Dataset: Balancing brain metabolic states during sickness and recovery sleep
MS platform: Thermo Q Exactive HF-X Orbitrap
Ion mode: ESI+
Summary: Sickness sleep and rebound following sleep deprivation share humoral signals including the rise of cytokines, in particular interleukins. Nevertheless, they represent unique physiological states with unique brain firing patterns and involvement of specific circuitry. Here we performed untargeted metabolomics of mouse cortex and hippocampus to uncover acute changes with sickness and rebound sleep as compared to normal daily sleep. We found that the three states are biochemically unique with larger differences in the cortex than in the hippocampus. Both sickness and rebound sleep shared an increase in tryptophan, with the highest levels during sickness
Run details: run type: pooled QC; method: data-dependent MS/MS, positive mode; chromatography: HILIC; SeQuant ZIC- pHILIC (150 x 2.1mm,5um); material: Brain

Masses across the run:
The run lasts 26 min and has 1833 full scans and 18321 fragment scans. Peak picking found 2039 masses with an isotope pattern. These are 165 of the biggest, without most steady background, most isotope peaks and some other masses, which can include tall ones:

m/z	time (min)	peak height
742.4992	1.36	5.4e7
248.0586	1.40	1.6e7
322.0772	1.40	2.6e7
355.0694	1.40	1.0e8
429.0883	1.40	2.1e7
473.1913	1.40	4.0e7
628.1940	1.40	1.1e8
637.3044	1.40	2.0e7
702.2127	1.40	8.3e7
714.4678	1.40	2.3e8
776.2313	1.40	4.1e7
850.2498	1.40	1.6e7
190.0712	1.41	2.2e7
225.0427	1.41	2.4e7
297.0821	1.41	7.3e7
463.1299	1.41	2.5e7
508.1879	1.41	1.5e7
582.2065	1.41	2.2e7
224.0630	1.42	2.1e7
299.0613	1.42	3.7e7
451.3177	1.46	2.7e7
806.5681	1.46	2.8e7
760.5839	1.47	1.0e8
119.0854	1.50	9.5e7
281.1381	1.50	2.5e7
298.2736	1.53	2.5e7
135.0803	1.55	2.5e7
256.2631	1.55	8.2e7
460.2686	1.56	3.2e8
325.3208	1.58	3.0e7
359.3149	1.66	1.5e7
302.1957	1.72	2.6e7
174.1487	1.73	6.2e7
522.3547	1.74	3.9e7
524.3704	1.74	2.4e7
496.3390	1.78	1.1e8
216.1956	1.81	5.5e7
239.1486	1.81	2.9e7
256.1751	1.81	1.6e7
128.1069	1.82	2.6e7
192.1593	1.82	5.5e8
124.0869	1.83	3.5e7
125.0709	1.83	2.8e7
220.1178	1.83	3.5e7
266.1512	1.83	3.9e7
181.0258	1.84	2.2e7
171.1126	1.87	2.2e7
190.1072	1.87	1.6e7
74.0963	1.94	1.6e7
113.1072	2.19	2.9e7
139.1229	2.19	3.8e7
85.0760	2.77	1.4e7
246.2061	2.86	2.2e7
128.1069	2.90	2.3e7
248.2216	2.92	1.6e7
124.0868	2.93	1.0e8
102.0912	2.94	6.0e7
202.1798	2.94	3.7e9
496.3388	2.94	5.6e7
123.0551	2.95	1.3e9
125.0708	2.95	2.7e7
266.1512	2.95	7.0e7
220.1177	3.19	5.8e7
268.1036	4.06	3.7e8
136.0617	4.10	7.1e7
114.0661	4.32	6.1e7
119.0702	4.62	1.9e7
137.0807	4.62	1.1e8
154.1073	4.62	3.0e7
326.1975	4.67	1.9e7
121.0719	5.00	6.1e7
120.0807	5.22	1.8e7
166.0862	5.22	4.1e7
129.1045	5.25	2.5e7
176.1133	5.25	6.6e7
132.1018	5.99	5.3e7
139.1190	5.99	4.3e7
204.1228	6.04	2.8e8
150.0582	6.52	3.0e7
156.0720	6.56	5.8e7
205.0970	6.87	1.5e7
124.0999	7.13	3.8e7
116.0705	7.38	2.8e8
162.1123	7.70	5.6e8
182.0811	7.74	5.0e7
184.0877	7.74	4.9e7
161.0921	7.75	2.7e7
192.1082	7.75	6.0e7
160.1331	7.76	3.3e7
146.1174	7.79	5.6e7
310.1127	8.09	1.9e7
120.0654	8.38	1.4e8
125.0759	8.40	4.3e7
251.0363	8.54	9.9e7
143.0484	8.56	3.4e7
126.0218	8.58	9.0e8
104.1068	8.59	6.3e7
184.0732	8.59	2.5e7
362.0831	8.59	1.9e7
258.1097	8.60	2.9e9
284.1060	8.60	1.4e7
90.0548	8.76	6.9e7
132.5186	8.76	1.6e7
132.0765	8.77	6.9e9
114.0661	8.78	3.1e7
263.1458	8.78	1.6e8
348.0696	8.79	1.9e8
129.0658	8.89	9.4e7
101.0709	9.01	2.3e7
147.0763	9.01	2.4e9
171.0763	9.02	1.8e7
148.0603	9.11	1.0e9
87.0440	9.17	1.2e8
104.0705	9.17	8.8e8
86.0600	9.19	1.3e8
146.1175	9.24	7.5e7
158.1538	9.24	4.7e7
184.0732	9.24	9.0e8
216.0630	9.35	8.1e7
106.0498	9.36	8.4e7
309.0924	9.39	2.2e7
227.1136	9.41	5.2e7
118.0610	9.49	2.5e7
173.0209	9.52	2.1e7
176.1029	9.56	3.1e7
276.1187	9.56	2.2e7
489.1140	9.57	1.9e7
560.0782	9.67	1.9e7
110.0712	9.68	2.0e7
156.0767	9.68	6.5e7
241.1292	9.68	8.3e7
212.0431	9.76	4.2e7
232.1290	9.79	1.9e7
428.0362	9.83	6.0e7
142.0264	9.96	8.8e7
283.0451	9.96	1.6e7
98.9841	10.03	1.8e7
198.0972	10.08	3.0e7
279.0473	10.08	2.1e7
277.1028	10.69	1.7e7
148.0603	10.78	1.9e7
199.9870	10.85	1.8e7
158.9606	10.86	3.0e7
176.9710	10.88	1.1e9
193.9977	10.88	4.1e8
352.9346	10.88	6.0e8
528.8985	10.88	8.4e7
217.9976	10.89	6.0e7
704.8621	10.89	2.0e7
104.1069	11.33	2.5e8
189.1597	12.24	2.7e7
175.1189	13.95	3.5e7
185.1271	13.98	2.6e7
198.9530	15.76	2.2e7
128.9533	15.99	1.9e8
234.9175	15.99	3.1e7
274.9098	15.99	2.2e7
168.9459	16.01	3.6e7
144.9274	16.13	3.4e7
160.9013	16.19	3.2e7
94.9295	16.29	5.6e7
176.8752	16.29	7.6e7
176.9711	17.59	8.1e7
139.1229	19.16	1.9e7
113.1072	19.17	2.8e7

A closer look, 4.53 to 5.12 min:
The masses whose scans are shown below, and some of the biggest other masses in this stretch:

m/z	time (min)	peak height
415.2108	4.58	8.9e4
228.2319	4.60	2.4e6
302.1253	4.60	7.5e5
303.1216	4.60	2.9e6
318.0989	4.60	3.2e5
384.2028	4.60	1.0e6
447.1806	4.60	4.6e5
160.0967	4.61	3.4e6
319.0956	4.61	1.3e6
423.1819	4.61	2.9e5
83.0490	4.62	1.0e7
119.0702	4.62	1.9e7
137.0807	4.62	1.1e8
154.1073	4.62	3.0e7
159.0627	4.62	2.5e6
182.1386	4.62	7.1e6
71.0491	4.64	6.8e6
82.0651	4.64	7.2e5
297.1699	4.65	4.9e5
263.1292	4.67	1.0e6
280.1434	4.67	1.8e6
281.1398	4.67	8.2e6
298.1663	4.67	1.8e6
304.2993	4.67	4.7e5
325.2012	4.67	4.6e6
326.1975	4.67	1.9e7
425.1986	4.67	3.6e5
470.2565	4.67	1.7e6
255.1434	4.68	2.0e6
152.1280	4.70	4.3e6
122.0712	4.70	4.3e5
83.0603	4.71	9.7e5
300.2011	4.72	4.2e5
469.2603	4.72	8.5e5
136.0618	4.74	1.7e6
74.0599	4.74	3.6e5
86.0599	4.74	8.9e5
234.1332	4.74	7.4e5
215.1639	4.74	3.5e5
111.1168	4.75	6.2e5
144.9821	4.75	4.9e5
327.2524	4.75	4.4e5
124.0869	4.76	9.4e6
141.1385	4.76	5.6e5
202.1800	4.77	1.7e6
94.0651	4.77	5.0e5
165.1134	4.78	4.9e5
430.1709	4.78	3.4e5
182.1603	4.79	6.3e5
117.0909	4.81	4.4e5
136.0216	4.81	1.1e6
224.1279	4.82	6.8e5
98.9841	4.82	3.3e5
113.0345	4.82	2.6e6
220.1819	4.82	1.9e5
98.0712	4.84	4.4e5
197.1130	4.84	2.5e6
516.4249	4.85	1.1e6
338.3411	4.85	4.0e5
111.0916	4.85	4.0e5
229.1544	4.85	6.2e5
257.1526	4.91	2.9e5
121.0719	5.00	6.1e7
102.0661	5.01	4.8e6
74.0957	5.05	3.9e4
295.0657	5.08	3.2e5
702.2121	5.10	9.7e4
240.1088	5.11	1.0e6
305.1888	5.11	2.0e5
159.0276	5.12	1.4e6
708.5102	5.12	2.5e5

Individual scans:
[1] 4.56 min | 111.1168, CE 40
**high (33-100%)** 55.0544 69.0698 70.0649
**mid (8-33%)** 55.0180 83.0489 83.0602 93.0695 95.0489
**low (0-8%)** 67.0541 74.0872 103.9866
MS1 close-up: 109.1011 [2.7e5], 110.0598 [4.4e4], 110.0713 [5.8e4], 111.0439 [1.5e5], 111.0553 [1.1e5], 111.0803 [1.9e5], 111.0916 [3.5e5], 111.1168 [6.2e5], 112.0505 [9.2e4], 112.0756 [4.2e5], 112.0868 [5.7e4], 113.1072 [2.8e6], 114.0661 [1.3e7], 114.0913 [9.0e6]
Precursor loses C3H6 to 69.0698, C4H8 to 55.0544. Fragments with one fitting formula: 69.0698 C5H9+, 67.0541 C5H7+, 55.0544 C4H7+. The spectrum may be mixed.

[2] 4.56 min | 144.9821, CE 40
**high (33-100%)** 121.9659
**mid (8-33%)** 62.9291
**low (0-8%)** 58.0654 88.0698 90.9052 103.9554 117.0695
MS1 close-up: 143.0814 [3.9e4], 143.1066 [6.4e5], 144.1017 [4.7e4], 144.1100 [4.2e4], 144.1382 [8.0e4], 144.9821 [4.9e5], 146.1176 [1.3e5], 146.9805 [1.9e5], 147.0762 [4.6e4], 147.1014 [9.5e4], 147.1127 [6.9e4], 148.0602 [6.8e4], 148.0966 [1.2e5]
Reads as inorganic or metal-containing ion. This scan alone may not settle the call.

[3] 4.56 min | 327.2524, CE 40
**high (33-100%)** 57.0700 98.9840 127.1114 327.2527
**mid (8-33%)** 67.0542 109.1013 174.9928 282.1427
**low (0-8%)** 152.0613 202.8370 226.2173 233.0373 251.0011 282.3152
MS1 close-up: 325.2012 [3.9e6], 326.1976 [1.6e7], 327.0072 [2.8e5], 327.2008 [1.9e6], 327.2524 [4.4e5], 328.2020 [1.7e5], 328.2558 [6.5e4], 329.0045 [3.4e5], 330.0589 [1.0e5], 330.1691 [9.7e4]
The ion is C19H35O4+. May be an in-source fragment. The spectrum may be mixed.

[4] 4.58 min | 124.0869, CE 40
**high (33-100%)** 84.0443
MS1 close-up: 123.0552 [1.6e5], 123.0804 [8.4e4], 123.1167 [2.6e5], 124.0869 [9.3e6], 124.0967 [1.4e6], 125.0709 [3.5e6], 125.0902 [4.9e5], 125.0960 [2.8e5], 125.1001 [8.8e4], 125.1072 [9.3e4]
Tentative composition C6H10N3+. Much of the strong signal is not assigned to this ion.

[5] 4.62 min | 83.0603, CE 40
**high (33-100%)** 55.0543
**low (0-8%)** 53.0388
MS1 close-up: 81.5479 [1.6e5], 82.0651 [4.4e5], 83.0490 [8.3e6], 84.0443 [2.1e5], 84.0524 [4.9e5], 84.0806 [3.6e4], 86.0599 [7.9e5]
C4H7N2+; most likely C4H6N2 as [M+H]+. No structure assigned. The spectrum may be mixed.

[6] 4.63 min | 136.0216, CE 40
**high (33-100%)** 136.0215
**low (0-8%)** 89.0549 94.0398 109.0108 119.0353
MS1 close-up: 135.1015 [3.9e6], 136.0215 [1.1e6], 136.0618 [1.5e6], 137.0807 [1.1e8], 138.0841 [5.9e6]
Tentative composition C7H6NS+. This scan alone may not settle the call. The spectrum may be mixed.

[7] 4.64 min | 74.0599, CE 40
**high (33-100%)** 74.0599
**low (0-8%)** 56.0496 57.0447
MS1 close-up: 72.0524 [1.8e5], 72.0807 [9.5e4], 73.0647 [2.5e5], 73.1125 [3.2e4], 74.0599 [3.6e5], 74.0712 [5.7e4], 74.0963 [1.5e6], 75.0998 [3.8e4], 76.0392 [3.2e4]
C3H8NO+; most likely C3H7NO as [M+H]+. No structure assigned. The spectrum may be mixed.

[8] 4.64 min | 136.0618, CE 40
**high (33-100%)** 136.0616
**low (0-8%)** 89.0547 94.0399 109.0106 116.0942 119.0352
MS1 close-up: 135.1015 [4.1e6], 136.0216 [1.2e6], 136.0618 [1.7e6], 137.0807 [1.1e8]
Precursor loses NH3 to 119.0352. Fragments with one fitting formula: 119.0352 C5H3N4+, 94.0399 C4H4N3+.

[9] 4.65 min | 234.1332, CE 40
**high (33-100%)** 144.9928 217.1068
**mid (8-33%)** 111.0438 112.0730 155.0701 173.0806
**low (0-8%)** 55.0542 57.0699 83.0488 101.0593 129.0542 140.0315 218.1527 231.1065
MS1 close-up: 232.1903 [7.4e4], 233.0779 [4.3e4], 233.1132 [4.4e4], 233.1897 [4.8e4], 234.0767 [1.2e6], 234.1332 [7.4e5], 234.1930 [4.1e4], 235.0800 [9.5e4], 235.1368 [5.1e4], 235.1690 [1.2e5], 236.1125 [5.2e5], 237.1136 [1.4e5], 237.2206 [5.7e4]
The ion is C10H20NO5+. The spectrum may be mixed.
Peak formulas, by exact mass: m/z 217.1068 C10H17O5+ loss of NH3; m/z 173.0806 C8H13O4+ loss of C2H7NO; m/z 155.0701 C8H11O3+; m/z 129.0542 C6H9O3+; m/z 111.0438 C6H7O2+; m/z 101.0593 C5H9O2+; m/z 83.0488 C5H7O+; m/z 57.0699 C4H9+; m/z 55.0542 C4H7+

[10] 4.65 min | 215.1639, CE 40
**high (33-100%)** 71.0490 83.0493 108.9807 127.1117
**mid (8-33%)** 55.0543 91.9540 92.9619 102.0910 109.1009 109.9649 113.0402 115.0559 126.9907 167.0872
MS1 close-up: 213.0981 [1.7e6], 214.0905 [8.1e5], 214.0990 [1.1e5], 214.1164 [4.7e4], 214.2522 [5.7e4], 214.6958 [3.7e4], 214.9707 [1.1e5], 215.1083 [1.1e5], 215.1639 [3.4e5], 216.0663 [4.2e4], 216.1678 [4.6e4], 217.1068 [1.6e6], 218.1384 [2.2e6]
Tentative composition C12H23O3+.

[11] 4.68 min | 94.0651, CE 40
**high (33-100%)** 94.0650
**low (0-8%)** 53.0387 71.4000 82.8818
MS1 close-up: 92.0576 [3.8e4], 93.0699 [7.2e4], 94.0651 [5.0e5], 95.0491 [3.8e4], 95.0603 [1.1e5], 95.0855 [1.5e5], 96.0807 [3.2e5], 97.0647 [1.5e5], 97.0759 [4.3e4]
The ion is C6H8N+. This ion alone may not settle the call.

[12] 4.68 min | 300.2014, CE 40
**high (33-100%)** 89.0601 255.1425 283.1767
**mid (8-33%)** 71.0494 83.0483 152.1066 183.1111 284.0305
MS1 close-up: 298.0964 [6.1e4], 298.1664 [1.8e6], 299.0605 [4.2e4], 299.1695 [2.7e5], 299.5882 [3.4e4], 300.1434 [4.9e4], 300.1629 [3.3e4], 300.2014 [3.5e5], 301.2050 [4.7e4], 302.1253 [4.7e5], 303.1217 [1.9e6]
Tentative composition C12H30NO7+.
Peak formulas, by exact mass: m/z 255.1425 C10H23O7+ loss of C2H7N; m/z 152.1066 C9H14NO+; m/z 89.0601 C4H9O2+; m/z 83.0483 C5H7O+; m/z 71.0494 C4H7O+

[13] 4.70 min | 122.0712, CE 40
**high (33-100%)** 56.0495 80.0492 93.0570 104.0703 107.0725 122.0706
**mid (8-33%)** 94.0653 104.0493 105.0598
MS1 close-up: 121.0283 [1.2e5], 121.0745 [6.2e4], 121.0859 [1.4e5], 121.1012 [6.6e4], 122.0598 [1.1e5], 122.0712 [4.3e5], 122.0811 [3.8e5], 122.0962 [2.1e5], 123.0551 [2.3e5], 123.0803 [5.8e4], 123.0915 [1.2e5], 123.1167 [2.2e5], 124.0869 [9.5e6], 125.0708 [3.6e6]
Fragments with one fitting formula: 94.0653 C6H8N+, 80.0492 C5H6N+. The spectrum may be mixed.

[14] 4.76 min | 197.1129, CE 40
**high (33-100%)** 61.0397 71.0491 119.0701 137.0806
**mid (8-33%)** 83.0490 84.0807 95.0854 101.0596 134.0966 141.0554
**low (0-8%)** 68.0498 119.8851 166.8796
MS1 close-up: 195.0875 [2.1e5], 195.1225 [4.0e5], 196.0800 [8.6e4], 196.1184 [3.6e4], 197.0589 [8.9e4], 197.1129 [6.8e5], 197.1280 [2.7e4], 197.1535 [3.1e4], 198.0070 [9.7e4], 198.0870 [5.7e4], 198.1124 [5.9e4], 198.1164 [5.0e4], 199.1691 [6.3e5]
Tentative composition C6H17N2O5+.
Peak formulas, by exact mass: m/z 137.0806 C5H13O4+ loss of CH4N2O; m/z 119.0701 C5H11O3+ loss of CH6N2O2; m/z 101.0596 C5H9O2+; m/z 84.0807 C5H10N+; m/z 83.0490 C5H7O+; m/z 71.0491 C4H7O+; m/z 68.0498 C4H6N+

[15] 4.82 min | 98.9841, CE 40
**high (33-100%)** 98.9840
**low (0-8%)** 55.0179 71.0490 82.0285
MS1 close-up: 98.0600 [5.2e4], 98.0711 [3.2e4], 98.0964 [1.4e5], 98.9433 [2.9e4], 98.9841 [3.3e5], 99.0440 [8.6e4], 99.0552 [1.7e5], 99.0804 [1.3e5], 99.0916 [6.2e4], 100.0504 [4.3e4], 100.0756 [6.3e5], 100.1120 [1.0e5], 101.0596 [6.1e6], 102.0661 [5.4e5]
The ion is C2H4KO2+. May be an in-source fragment. The spectrum may be mixed.

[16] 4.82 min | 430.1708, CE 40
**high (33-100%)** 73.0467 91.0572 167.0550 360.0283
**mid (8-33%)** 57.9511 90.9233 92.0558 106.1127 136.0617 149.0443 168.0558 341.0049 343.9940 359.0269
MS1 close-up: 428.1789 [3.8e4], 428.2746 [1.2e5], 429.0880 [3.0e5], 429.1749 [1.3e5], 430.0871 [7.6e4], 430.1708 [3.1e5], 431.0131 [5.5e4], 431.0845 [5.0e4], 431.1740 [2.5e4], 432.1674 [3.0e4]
Fragments with one fitting formula: 149.0443 C5H9O5+, 136.0617 C5H6N5+.

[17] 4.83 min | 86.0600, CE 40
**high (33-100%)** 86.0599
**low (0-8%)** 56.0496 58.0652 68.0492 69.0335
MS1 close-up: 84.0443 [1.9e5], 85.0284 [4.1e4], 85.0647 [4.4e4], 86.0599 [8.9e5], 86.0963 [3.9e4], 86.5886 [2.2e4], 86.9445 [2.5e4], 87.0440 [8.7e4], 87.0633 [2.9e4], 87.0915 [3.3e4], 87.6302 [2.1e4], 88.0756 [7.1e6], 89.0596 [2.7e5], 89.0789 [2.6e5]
The ion is C4H8NO+. May be an in-source fragment.
Peak formulas, by exact mass: m/z 86.0599 C4H8NO+ precursor; m/z 69.0335 C4H5O+ loss of NH3; m/z 68.0492 C4H6N+ loss of H2O; m/z 58.0652 C3H8N+ loss of CO; m/z 56.0496 C3H6N+ loss of CH2O

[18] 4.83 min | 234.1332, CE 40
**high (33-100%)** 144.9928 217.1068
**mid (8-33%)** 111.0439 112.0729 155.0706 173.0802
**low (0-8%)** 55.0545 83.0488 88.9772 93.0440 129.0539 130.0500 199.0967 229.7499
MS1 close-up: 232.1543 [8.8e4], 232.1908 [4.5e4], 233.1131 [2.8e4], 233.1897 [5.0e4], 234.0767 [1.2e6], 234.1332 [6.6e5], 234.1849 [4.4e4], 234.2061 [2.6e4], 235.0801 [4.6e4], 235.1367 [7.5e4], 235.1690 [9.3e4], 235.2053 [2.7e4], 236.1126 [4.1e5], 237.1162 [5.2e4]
The ion is C10H20NO5+. The spectrum may be mixed.

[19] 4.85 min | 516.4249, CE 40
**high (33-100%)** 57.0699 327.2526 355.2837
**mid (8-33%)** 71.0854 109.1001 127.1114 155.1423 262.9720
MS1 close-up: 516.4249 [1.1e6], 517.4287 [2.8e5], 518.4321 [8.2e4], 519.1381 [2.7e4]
The ion is C29H58NO6+.
Peak formulas, by exact mass: m/z 355.2837 C21H39O4+; m/z 327.2526 C19H35O4+; m/z 155.1423 C10H19O+; m/z 127.1114 C8H15O+; m/z 109.1001 C8H13+; m/z 71.0854 C5H11+; m/z 57.0699 C4H9+

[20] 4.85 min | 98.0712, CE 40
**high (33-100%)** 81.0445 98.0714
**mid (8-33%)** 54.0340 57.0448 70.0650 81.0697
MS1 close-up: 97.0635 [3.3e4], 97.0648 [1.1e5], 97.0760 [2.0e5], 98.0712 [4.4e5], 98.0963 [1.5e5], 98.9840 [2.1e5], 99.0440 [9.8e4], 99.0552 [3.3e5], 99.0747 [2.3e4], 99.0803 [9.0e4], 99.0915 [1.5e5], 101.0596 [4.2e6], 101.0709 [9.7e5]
C4H8N3+; most likely C4H7N3 as [M+H]+. No structure assigned.
Peak formulas, by exact mass: m/z 98.0714 C4H8N3+ precursor; m/z 81.0445 C4H5N2+ loss of NH3; m/z 57.0448 C2H5N2+ loss of C2H3N; m/z 54.0340 C3H4N+ loss of CH4N2

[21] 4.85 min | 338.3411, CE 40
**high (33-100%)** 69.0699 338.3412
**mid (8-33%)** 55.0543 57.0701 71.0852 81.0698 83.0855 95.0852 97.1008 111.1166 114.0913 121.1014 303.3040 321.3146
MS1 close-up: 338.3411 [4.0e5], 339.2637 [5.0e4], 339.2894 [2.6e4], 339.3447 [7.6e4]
Tentative: FA 22:1 amide (C22H43NO, [M+H]+).
Peak formulas, by exact mass: m/z 338.3412 C22H44NO+ precursor; m/z 321.3146 C22H41O+ loss of NH3; m/z 303.3040 C22H39+ loss of H2O + NH3; m/z 121.1014 C9H13+; m/z 114.0913 C6H12NO+; m/z 111.1166 C8H15+; m/z 97.1008 C7H13+; m/z 95.0852 C7H11+; m/z 83.0855 C6H11+; m/z 81.0698 C6H9+; m/z 71.0852 C5H11+; m/z 69.0699 C5H9+; m/z 57.0701 C4H9+; m/z 55.0543 C4H7+

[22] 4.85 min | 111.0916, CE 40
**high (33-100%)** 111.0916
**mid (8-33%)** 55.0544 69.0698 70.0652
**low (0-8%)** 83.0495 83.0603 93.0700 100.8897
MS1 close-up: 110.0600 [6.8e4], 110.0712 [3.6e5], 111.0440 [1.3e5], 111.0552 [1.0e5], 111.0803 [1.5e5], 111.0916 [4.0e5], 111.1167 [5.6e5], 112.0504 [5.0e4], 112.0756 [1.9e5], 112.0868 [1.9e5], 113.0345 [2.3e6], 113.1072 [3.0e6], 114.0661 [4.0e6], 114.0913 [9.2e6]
The ion is C6H11N2+.
Peak formulas, by exact mass: m/z 111.0916 C6H11N2+ precursor; m/z 83.0603 C4H7N2+ loss of C2H4; m/z 70.0652 C4H8N+ loss of C2H3N; m/z 69.0698 C5H9+ loss of CH2N2; m/z 55.0544 C4H7+ loss of C2H4N2

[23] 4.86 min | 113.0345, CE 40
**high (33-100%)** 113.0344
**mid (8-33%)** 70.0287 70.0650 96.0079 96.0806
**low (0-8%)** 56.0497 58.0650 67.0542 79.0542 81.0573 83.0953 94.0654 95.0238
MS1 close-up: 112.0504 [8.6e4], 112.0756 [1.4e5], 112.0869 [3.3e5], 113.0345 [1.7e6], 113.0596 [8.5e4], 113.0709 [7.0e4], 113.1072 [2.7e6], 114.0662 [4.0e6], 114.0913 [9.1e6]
The ion is C4H5N2O2+. The spectrum may be mixed.

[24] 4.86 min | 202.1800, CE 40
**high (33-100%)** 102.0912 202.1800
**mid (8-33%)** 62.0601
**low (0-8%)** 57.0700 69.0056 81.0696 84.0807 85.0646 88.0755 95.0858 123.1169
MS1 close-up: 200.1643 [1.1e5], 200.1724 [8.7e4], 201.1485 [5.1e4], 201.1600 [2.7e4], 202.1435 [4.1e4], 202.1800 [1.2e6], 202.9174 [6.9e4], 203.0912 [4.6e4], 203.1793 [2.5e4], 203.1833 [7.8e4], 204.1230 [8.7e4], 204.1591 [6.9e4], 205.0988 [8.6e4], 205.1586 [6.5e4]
Putatively 4-Hydroxy-1-(2-hydroxyethyl)-2,2,6,6-tetramethylpiperidine (C11H23NO2, [M+H]+): OCCN1C(C)(C)CC(O)CC1(C)C.
Peak formulas, by exact mass: m/z 202.1800 C11H24NO2+ precursor; m/z 123.1169 C9H15+; m/z 102.0912 C5H12NO+; m/z 88.0755 C4H10NO+; m/z 85.0646 C5H9O+; m/z 84.0807 C5H10N+ tetrahydropyridinium (piperidine type); m/z 81.0696 C6H9+; m/z 62.0601 C2H8NO+

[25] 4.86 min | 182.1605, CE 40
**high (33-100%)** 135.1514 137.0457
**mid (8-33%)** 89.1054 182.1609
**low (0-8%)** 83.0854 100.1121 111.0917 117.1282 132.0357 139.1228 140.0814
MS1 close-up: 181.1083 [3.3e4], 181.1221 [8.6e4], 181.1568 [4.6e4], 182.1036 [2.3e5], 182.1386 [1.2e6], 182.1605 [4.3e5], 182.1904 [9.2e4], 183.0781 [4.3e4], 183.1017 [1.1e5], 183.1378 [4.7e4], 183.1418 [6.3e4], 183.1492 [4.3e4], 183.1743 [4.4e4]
Not annotated. The spectrum may be mixed.

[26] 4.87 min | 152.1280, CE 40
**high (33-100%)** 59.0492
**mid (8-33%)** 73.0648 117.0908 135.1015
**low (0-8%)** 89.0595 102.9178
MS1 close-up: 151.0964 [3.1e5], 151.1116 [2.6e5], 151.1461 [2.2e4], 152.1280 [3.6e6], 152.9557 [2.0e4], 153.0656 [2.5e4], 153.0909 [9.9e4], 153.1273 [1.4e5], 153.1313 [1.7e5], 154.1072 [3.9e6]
C6H18NO3+; most likely C6H14O3 as [M+NH4]+. No structure assigned.
Peak formulas, by exact mass: m/z 135.1015 C6H15O3+ loss of NH3; m/z 117.0908 C6H13O2+ loss of H2O + NH3; m/z 89.0595 C4H9O2+; m/z 73.0648 C4H9O+; m/z 59.0492 C3H7O+

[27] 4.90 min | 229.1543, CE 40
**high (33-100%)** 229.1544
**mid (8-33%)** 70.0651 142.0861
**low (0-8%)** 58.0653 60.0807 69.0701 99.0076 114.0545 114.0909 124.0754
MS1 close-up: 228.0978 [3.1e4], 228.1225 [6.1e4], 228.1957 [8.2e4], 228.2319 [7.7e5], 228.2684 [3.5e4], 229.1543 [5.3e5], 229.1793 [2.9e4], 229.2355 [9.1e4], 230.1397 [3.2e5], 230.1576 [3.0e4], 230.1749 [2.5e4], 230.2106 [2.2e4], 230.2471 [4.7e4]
[M]+ of C11H21N2O3; best candidate, uncertain: Tmap, CC(C(=O)N1CCCC1C(=O)[O-])[N+](C)(C)C.
Peak formulas, by exact mass: m/z 229.1544 C11H21N2O3+ precursor; m/z 142.0861 C7H12NO2+ loss of C4H9NO; m/z 124.0754 C7H10NO+; m/z 114.0909 C6H12NO+; m/z 114.0545 C5H8NO2+; m/z 99.0076 C4H3O3+; m/z 70.0651 C4H8N+; m/z 69.0701 C5H9+; m/z 60.0807 C3H10N+; m/z 58.0653 C3H8N+
Possible structures for C11H20N2O3 [M]+ (probability): 69% Tmap, CC(C(=O)N1CCCC1C(=O)[O-])[N+](C)(C)C; 31% other

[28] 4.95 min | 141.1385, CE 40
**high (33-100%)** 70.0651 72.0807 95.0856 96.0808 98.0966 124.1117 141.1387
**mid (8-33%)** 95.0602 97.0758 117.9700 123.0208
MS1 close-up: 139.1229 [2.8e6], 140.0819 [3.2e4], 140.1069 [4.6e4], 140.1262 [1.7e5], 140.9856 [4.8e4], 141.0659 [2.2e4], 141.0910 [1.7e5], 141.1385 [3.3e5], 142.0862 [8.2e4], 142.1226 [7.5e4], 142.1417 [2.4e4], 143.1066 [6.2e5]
The ion is C8H17N2+.
Peak formulas, by exact mass: m/z 141.1387 C8H17N2+ precursor; m/z 124.1117 C8H14N+ loss of NH3; m/z 98.0966 C6H12N+ loss of C2H5N; m/z 97.0758 C5H9N2+ loss of C3H8; m/z 96.0808 C6H10N+ loss of C2H7N; m/z 95.0856 C7H11+ loss of CH6N2; m/z 72.0807 C4H10N+ loss of C4H7N; m/z 70.0651 C4H8N+ loss of C4H9N

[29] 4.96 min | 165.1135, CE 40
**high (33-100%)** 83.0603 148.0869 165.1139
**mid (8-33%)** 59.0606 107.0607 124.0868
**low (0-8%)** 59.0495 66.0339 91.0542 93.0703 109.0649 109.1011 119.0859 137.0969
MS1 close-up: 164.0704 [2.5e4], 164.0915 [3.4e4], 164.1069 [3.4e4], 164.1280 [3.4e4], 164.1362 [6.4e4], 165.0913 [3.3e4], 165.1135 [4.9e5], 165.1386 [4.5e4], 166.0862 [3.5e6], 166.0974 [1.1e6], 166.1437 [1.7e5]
The ion is C8H13N4+.
Peak formulas, by exact mass: m/z 165.1139 C8H13N4+ precursor; m/z 148.0869 C8H10N3+ loss of NH3; m/z 124.0868 C6H10N3+ loss of C2H3N; m/z 107.0607 C6H7N2+ loss of C2H6N2; m/z 83.0603 C4H7N2+ loss of C4H6N2; m/z 66.0339 C4H4N+ loss of C4H9N3; m/z 59.0606 C2H7N2+

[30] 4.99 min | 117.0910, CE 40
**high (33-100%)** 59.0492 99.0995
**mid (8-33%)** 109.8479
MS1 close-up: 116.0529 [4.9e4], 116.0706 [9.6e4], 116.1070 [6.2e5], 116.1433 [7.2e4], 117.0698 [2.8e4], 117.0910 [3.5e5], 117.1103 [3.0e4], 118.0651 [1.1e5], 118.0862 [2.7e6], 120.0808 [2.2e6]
The ion is C6H13O2+.
Peak formulas, by exact mass: m/z 59.0492 C3H7O+ loss of C3H6O

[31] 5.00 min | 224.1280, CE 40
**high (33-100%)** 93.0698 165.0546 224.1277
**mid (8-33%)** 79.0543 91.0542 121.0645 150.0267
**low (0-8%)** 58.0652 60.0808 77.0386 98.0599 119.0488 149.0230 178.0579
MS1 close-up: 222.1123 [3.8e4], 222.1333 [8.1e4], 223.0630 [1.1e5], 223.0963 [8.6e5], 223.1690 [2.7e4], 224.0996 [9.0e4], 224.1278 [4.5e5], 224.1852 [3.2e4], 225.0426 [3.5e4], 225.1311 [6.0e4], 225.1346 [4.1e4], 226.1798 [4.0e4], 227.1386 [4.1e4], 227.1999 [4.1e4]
The ion is C12H18NO3+.
Peak formulas, by exact mass: m/z 224.1277 C12H18NO3+ precursor; m/z 165.0546 C9H9O3+ loss of C3H9N; m/z 121.0645 C8H9O+; m/z 119.0488 C8H7O+; m/z 98.0599 C5H8NO+; m/z 93.0698 C7H9+; m/z 91.0542 C7H7+; m/z 79.0543 C6H7+; m/z 77.0386 C6H5+; m/z 60.0808 C3H10N+; m/z 58.0652 C3H8N+
Possible structures for C12H18NO3 [M]+ (probability): 10% tyrosine betaine, C[N+](C)(C)C(Cc1ccc(O)cc1)C(=O)O; 5% C[N+](C)(C)CC(OC(=O)O)c1ccccc1 (in silico); 85% other

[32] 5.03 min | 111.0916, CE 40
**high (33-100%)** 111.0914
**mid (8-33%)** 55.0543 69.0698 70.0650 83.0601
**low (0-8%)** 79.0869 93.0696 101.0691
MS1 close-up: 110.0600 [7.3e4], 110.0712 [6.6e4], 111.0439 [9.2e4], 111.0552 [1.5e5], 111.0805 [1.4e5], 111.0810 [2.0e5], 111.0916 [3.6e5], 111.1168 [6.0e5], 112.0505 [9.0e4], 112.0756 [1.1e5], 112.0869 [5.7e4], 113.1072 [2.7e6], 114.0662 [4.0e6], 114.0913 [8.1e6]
The ion is C6H11N2+.
Peak formulas, by exact mass: m/z 111.0914 C6H11N2+ precursor; m/z 83.0601 C4H7N2+ loss of C2H4; m/z 70.0650 C4H8N+ loss of C2H3N; m/z 69.0698 C5H9+ loss of CH2N2; m/z 55.0543 C4H7+ loss of C2H4N2

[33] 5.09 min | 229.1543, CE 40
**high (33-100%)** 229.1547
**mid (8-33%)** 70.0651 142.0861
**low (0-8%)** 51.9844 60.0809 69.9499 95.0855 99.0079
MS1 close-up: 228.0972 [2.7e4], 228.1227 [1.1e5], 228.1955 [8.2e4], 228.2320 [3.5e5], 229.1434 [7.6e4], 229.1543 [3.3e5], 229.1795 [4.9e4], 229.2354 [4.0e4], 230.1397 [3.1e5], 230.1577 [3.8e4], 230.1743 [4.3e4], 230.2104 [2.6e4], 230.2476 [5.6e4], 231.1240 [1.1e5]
The ion is C11H21N2O3+. Likely class: Carboxylic acids and derivatives.
Peak formulas, by exact mass: m/z 229.1547 C11H21N2O3+ precursor; m/z 142.0861 C7H12NO2+ loss of C4H9NO; m/z 99.0079 C4H3O3+; m/z 95.0855 C7H11+; m/z 70.0651 C4H8N+; m/z 60.0809 C3H10N+
Possible structures (probability): 10% Tmap, CC(C(=O)N1CCCC1C(=O)[O-])[N+](C)(C)C as [M]+; 3% C[N+](C)(C)CCC(=O)N1CCCC1C(=O)O as [M]+ (in silico); 87% other

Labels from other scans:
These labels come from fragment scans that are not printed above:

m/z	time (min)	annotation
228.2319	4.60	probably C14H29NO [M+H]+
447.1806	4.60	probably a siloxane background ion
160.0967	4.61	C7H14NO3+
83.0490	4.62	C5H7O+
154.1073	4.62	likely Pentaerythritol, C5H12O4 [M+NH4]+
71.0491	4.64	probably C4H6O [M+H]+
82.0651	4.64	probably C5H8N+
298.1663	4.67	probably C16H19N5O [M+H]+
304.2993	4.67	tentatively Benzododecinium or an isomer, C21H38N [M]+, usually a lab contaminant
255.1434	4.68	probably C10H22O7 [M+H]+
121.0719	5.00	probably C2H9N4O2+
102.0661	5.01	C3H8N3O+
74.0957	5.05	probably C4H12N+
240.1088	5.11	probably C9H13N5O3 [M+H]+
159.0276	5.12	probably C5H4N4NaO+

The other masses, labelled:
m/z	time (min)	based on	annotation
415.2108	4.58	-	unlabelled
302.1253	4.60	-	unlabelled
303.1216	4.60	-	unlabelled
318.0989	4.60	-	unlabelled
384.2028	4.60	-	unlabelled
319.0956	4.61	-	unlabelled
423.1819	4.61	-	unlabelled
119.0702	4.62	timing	probably [M+H-H2O]+ of the molecule that gives 154.1073 (likely Pentaerythritol)
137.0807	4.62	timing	probably [M+H]+ of the molecule that gives 154.1073 (likely Pentaerythritol)
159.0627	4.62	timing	probably [M+Na]+ of the molecule that gives 154.1073 (likely Pentaerythritol)
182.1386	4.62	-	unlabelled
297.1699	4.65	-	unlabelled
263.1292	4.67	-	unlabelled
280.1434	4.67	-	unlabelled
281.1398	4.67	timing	probably [M+H-NH3]+ of the molecule that gives 298.1663 (C16H19N5O)
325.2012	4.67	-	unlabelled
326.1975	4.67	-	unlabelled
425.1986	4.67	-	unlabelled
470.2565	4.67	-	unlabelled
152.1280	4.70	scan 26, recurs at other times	probably C6H14O3 [M+NH4]+ (perhaps background, or a peak's tail)
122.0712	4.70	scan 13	unlabelled
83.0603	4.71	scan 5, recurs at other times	probably C4H6N2 [M+H]+ (the spectrum may be mixed) (perhaps background, or a peak's tail)
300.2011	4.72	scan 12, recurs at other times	tentatively C12H30NO7+ (perhaps background, or a peak's tail)
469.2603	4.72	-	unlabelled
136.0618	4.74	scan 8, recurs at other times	unlabelled (perhaps background, or a peak's tail)
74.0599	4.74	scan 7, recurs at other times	probably C3H7NO [M+H]+ (the spectrum may be mixed) (perhaps background, or a peak's tail)
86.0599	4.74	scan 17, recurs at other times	C4H8NO+ (perhaps background, or a peak's tail)
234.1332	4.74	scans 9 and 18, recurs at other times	C10H20NO5+ (the spectrum may be mixed) (perhaps background, or a peak's tail)
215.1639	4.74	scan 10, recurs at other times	tentatively C12H23O3+ (perhaps background, or a peak's tail)
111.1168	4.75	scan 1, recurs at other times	unlabelled (perhaps background, or a peak's tail)
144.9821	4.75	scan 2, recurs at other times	probably an inorganic or metal-containing ion (perhaps background, or a peak's tail)
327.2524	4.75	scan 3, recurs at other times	probably C19H35O4+ (the spectrum may be mixed) (perhaps background, or a peak's tail)
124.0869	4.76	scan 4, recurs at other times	tentatively C6H10N3+ (the spectrum may be mixed) (perhaps background, or a peak's tail)
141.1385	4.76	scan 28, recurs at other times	C8H17N2+ (perhaps background, or a peak's tail)
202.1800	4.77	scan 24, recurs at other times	putatively 4-Hydroxy-1-(2-hydroxyethyl)-2,2,6,6-tetramethylpiperidine, C11H23NO2 [M+H]+, usually a lab contaminant (perhaps background, or a peak's tail)
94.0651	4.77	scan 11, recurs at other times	probably C6H8N+ (perhaps background, or a peak's tail)
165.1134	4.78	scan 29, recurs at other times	C8H13N4+ (perhaps background, or a peak's tail)
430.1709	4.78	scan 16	unlabelled
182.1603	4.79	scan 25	unlabelled
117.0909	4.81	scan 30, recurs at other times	C6H13O2+ (perhaps background, or a peak's tail)
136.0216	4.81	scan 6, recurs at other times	tentatively C7H6NS+ (the spectrum may be mixed) (perhaps background, or a peak's tail)
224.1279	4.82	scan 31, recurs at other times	C12H18NO3+ (perhaps background, or a peak's tail)
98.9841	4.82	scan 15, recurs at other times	probably C2H4KO2+ (the spectrum may be mixed) (perhaps background, or a peak's tail)
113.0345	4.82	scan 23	probably C4H5N2O2+ (the spectrum may be mixed)
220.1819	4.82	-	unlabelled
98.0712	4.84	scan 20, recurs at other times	probably C4H7N3 [M+H]+ (perhaps background, or a peak's tail)
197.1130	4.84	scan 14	tentatively C6H17N2O5+
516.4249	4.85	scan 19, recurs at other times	C29H58NO6+ (perhaps background, or a peak's tail)
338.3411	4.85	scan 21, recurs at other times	tentatively FA 22:1 amide or an isomer, C22H43NO [M+H]+, usually a lab contaminant (perhaps background, or a peak's tail)
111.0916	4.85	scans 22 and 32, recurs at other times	C6H11N2+ (perhaps background, or a peak's tail)
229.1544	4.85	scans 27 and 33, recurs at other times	tentatively Tmap, C11H21N2O3 [M]+ (perhaps background, or a peak's tail)
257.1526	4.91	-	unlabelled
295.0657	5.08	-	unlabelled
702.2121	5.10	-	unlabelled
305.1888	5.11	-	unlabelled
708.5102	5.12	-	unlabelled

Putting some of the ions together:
- At 4.62 min, 4 masses probably come from one molecule, likely Pentaerythritol (C5H12O4): 154.1073 [M+NH4]+, 137.0807 [M+H]+, 159.0627 [M+Na]+ and 119.0702 [M+H-H2O]+.
- At 4.67 min, 2 masses probably come from one molecule, C16H19N5O: 298.1663 [M+H]+ and 281.1398 [M+H-NH3]+.